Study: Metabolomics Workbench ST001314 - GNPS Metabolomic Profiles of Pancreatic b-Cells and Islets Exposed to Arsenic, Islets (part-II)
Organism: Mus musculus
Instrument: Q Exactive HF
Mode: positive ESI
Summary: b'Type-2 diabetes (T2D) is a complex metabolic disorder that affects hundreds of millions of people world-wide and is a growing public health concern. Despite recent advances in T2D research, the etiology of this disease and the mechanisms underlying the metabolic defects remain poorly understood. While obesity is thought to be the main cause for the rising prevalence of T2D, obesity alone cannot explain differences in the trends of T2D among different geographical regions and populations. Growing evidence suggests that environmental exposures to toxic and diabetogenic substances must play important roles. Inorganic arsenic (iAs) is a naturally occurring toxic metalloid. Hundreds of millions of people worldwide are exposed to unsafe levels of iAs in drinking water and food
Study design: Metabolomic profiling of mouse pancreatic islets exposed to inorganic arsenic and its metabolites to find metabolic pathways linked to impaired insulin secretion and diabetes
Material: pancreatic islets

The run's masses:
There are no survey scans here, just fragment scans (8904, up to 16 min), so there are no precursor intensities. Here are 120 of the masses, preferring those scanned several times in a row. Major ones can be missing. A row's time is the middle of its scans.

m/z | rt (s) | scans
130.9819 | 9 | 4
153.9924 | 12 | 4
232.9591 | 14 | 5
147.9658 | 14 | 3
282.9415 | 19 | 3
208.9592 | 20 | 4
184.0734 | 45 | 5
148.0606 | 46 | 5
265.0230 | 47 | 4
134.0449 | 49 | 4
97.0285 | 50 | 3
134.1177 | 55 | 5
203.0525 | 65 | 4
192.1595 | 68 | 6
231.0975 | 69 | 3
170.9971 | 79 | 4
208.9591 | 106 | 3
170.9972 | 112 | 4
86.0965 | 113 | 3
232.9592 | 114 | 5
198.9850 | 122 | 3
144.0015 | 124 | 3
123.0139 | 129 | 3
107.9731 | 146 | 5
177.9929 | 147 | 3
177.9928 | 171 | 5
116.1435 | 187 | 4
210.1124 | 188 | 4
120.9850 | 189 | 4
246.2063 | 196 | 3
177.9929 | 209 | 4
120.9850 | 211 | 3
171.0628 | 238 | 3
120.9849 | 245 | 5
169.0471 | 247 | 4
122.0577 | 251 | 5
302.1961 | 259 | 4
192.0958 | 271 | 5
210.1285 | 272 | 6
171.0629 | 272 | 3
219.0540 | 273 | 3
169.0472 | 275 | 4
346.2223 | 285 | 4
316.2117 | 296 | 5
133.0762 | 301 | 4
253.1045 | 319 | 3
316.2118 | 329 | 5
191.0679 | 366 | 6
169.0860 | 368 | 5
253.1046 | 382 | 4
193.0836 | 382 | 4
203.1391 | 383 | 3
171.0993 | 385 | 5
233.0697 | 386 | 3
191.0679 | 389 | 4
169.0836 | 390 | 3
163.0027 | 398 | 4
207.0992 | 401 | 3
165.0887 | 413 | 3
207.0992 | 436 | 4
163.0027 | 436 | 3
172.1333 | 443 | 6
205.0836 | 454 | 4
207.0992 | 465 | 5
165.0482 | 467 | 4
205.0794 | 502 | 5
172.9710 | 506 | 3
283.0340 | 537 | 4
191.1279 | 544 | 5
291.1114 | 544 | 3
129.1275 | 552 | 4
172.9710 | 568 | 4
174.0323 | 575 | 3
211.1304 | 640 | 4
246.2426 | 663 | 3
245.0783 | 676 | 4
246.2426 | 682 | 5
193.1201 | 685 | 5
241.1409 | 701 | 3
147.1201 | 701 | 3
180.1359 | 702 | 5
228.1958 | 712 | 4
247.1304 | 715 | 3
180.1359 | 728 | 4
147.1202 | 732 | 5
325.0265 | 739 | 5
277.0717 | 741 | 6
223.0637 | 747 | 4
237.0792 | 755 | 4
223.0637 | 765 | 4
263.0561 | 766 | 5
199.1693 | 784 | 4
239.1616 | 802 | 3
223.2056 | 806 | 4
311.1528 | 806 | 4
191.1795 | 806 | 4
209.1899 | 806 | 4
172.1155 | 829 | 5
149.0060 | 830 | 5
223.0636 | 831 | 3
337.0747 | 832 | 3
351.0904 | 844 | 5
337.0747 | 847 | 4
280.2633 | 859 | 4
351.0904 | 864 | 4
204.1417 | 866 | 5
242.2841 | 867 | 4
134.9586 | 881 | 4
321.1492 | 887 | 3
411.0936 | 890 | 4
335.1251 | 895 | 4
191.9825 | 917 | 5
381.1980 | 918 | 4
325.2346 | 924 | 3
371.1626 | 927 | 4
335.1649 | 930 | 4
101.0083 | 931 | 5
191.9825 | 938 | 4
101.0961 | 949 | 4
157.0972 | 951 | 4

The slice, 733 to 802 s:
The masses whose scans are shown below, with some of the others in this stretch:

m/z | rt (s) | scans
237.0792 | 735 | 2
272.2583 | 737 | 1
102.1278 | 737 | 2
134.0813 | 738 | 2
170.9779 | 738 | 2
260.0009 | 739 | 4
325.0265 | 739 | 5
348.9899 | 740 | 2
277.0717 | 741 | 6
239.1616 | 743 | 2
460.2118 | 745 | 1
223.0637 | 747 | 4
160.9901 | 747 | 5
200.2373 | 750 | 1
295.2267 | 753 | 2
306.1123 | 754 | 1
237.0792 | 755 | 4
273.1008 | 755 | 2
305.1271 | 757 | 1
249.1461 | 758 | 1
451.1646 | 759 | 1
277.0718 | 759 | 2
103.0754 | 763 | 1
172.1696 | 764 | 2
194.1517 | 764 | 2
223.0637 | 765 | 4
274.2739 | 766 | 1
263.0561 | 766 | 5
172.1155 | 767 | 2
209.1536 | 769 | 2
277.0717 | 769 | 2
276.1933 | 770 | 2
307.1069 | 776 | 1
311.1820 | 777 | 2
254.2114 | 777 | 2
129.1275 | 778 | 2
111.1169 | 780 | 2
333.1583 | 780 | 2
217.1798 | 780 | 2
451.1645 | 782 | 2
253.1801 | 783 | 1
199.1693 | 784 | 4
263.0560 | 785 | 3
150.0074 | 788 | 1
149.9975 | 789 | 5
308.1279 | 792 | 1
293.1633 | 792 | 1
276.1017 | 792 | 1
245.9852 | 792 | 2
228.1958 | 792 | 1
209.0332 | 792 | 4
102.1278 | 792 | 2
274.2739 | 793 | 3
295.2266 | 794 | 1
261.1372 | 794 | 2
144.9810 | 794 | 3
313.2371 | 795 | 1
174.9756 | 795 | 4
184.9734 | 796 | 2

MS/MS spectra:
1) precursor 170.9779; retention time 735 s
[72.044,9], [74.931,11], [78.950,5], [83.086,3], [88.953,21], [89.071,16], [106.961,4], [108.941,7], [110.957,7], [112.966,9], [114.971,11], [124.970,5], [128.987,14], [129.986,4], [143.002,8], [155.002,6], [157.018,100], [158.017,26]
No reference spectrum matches. No formula scored well.

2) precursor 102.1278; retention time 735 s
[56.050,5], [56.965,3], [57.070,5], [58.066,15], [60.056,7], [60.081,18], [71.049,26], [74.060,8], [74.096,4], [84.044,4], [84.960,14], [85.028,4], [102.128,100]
Composition C6H16N+; not identified further.

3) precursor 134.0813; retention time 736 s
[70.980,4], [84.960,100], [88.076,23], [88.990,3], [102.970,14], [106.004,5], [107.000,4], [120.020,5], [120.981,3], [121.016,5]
Best ion formula, uncertain: C5H12NO3+. This ion alone may not settle the call. Some main peaks are unassigned, so the spectrum may be mixed.

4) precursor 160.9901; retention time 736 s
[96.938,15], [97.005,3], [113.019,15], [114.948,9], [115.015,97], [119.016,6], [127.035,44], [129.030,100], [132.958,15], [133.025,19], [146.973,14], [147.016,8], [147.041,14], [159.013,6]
Likely magnesium adduct ion: MgC7H5OS+. Estimated probability 0.63.

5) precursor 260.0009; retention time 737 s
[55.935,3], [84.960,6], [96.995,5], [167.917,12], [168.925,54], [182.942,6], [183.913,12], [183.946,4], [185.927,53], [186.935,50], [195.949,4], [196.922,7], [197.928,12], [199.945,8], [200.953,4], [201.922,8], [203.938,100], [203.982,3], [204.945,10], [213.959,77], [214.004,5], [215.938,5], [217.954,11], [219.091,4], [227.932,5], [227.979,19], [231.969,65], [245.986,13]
Likely inorganic or metal-containing ion. Estimated probability 0.80.

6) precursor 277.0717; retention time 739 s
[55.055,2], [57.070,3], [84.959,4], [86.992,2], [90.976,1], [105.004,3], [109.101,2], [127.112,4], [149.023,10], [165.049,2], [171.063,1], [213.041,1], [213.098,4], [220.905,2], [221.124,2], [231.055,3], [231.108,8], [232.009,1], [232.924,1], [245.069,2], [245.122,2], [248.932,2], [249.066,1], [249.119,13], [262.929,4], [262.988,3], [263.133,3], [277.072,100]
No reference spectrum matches. No formula scored well.

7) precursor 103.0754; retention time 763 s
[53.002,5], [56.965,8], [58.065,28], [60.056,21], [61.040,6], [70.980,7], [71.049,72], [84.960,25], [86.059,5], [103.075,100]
C5H11O2+; most likely C5H10O2 as [M+H]+. No structure assigned. Estimated probability 0.93.
Chance of each structure for C5H10O2 [M+H]+: Methyl isobutyrate, COC(=O)C(C)C (44%); Methyl butyrate, CCCC(=O)OC (9%); something else (47%)
Peak formulas, by exact mass: 71.049 C4H7O+ (loss of CH4O); 103.075 C5H11O2+ (precursor)

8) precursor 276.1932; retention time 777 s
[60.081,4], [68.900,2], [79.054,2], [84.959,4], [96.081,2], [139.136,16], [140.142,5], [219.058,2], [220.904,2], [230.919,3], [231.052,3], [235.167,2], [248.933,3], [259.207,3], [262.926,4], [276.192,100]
Best ion formula, uncertain: C15H27NNaO2+. This ion alone may not settle the call. Estimated probability 0.88.
Peak formulas, by exact mass: 60.081 C3H10N+; 79.054 C6H7+; 96.081 C6H10N+; 140.142 C9H18N+; 235.167 C13H24NaO2+ (loss of C2H3N); 276.192 C15H27NNaO2+ (precursor)

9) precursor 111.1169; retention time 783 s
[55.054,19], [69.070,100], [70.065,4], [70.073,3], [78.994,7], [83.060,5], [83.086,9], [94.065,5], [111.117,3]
Composition C8H15+; not identified further. Estimated probability 1.00.
Peak formulas, by exact mass: 55.054 C4H7+ (loss of C4H8); 69.070 C5H9+ (loss of C3H6); 83.086 C6H11+ (loss of C2H4); 111.117 C8H15+ (precursor)

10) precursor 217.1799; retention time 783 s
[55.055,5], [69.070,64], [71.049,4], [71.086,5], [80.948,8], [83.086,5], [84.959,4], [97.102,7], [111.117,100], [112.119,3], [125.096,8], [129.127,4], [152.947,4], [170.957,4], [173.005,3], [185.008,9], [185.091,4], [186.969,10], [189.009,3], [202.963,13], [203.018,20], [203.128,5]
C12H25O3+; most likely C12H24O3 as [M+H]+. No structure assigned. Estimated probability 0.98.
Chance of each structure for C12H24O3 [M+H]+: CC(C)C(=O)OCC(C)(C)C(O)C(C)C (20%); something else (80%)
Peak formulas, by exact mass: 55.055 C4H7+; 69.070 C5H9+; 71.086 C5H11+; 83.086 C6H11+; 97.102 C7H13+; 111.117 C8H15+

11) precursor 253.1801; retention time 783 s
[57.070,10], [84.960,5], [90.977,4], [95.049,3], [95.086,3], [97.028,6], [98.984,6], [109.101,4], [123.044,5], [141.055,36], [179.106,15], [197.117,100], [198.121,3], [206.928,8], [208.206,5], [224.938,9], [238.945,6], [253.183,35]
C15H25O3+; most likely C15H24O3 as [M+H]+. No structure assigned. Estimated probability 0.91.
Chance of each structure for C15H24O3 [M+H]+: 5,7-ditert-butyl-8-oxabicyclo[3.2.1]octane-3,6-dione, CC(C)(C)C1C(=O)C2(C(C)(C)C)CC(=O)CC1O2 (9%); CC(C)(C)CC(=O)C=CC=CC(=O)OC(C)(C)C (in silico) (4%); something else (87%)
Peak formulas, by exact mass: 57.070 C4H9+; 97.028 C5H5O2+; 123.044 C7H7O2+; 141.055 C7H9O3+; 179.106 C11H15O2+ (loss of C4H10O); 197.117 C11H17O3+ (loss of C4H8)

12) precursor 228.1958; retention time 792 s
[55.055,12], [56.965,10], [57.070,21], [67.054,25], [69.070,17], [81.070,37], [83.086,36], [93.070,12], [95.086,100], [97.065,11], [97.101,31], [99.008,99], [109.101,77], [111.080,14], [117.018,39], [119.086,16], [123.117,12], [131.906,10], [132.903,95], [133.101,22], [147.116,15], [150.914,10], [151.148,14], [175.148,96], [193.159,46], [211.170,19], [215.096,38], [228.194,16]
Composition C13H26NO2+; not identified further. Estimated probability 0.99.
Peak formulas, by exact mass: 55.055 C4H7+; 57.070 C4H9+; 67.054 C5H7+; 69.070 C5H9+; 81.070 C6H9+; 83.086 C6H11+; 93.070 C7H9+; 95.086 C7H11+; 97.065 C6H9O+; 97.101 C7H13+; 109.101 C8H13+; 111.080 C7H11O+; 119.086 C9H11+; 123.117 C9H15+; 133.101 C10H13+; 147.116 C11H15+; 151.148 C11H19+ (loss of C2H7NO2); 175.148 C13H19+ (loss of 2 H2O + NH3); 193.159 C13H21O+ (loss of H2O + NH3); 228.194 C13H26NO2+ (precursor)

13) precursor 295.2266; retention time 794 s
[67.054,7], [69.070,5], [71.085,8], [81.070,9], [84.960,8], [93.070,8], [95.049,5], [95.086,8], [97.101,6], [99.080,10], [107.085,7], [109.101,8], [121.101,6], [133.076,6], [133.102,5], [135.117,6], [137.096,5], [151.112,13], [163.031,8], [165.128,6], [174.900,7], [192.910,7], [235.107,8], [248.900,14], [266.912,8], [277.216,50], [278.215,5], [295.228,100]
Composition C18H31O3+; not identified further. Estimated probability 1.00.
Peak formulas, by exact mass: 67.054 C5H7+; 69.070 C5H9+; 71.085 C5H11+; 81.070 C6H9+; 93.070 C7H9+; 95.049 C6H7O+; 95.086 C7H11+; 97.101 C7H13+; 99.080 C6H11O+; 107.085 C8H11+; 109.101 C8H13+; 121.101 C9H13+; 133.102 C10H13+; 135.117 C10H15+; 137.096 C9H13O+; 151.112 C10H15O+; 165.128 C11H17O+; 277.216 C18H29O2+ (loss of H2O); 295.228 C18H31O3+ (precursor)

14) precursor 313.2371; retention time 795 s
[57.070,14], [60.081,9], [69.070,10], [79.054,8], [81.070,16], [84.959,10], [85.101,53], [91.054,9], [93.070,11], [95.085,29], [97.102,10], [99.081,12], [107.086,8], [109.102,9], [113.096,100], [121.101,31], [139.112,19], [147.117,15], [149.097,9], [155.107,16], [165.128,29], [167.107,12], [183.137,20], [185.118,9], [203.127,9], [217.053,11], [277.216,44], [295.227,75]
Composition C18H33O4+; not identified further. Estimated probability 0.99.
Peak formulas, by exact mass: 57.070 C4H9+; 69.070 C5H9+; 79.054 C6H7+; 81.070 C6H9+; 85.101 C6H13+; 91.054 C7H7+; 93.070 C7H9+; 95.085 C7H11+; 97.102 C7H13+; 99.081 C6H11O+; 107.086 C8H11+; 109.102 C8H13+; 113.096 C7H13O+; 121.101 C9H13+; 139.112 C9H15O+; 147.117 C11H15+; 149.097 C10H13O+; 155.107 C9H15O2+; 165.128 C11H17O+; 167.107 C10H15O2+; 185.118 C10H17O3+; 203.127 C10H19O4+; 277.216 C18H29O2+ (loss of 2 H2O); 295.227 C18H31O3+ (loss of H2O)

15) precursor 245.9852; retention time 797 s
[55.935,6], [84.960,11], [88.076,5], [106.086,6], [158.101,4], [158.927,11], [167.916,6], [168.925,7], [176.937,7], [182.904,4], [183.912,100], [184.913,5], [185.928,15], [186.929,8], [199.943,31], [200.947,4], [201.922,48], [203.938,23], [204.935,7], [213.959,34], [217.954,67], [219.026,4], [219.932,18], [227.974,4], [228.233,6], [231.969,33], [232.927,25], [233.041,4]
Likely inorganic or metal-containing ion. Estimated probability 0.80.

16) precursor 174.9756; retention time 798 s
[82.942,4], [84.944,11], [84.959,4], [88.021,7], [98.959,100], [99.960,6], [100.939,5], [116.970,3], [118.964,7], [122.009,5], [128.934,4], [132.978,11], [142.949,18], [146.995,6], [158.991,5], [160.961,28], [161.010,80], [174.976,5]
Likely inorganic or metal-containing ion. Estimated probability 0.80.

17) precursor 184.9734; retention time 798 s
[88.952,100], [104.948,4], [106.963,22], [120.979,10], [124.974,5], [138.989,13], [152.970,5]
Likely inorganic or metal-containing ion. Estimated probability 0.80.

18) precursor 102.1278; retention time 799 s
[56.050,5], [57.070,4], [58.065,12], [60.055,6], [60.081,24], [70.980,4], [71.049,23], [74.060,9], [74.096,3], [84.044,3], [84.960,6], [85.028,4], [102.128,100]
Composition C6H16N+; not identified further.

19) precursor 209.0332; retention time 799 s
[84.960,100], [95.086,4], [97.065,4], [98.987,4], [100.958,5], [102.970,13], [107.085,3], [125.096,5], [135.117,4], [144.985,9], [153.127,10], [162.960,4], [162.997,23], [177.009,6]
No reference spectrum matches. No formula scored well.

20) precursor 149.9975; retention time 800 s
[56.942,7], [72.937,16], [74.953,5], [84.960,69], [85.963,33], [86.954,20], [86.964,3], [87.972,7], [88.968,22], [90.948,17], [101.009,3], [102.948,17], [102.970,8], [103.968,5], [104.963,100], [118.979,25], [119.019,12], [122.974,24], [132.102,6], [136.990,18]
Likely inorganic or metal-containing ion. Estimated probability 0.80.

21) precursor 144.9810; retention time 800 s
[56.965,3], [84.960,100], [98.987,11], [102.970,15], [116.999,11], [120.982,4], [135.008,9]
Likely inorganic or metal-containing ion. Estimated probability 0.80.

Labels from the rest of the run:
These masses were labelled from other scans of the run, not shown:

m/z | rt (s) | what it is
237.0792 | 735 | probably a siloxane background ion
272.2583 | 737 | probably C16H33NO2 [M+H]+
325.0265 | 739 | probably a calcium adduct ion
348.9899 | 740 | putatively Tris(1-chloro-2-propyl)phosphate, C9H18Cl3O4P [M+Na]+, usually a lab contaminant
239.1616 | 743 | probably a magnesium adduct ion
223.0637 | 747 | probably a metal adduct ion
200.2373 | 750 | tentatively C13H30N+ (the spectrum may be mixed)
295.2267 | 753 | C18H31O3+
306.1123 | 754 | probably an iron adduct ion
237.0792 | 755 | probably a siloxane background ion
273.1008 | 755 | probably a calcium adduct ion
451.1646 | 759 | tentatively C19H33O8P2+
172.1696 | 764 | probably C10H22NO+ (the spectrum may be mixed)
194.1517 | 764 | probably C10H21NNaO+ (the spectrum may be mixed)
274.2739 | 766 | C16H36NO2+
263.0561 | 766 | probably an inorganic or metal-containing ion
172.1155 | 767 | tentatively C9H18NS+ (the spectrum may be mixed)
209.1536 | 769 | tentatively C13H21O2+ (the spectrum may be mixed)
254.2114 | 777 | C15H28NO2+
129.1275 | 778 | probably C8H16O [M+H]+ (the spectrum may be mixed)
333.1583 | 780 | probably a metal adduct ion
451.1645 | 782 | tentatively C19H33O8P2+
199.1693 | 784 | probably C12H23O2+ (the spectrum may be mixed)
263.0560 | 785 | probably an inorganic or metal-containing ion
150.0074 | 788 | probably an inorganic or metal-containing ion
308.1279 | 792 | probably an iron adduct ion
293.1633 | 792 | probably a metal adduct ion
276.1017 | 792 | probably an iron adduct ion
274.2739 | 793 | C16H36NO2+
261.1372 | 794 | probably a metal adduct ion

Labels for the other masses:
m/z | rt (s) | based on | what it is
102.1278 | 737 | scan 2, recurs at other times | probably C6H16N+ (perhaps background, or a peak's tail)
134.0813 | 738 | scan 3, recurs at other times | tentatively C5H12NO3+ (the spectrum may be mixed) (perhaps background, or a peak's tail)
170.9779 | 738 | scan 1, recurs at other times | unlabelled (perhaps background, or a peak's tail)
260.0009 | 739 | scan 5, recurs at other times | probably an inorganic or metal-containing ion (perhaps background, or a peak's tail)
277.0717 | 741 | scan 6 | unlabelled
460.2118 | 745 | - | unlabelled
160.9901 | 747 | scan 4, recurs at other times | probably a magnesium adduct ion (perhaps background, or a peak's tail)
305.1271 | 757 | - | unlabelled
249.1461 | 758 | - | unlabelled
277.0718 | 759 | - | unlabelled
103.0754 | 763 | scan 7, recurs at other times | probably C5H10O2 [M+H]+ (perhaps background, or a peak's tail)
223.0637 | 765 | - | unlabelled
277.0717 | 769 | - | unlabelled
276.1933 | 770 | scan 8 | tentatively C15H27NNaO2+
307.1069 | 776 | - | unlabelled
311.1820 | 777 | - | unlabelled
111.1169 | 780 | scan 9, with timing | probably [M+H-H2O]+ of the molecule that gives 129.1275 (C8H16O)
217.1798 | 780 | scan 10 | probably C12H24O3 [M+H]+
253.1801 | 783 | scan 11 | probably C15H24O3 [M+H]+
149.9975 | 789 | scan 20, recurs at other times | probably an inorganic or metal-containing ion (perhaps background, or a peak's tail)
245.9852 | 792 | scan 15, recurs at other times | probably an inorganic or metal-containing ion (perhaps background, or a peak's tail)
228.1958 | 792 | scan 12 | C13H26NO2+
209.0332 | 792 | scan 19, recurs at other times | unlabelled (perhaps background, or a peak's tail)
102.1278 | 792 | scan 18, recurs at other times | probably C6H16N+ (perhaps background, or a peak's tail)
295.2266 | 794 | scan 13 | C18H31O3+
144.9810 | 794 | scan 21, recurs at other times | probably an inorganic or metal-containing ion (perhaps background, or a peak's tail)
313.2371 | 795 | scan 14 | C18H33O4+
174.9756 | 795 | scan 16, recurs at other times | probably an inorganic or metal-containing ion (perhaps background, or a peak's tail)
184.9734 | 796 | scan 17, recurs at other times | probably an inorganic or metal-containing ion (perhaps background, or a peak's tail)

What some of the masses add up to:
- At 778 s, 2 masses probably come from one molecule, C8H16O: 129.1275 [M+H]+ and 111.1169 [M+H-H2O]+.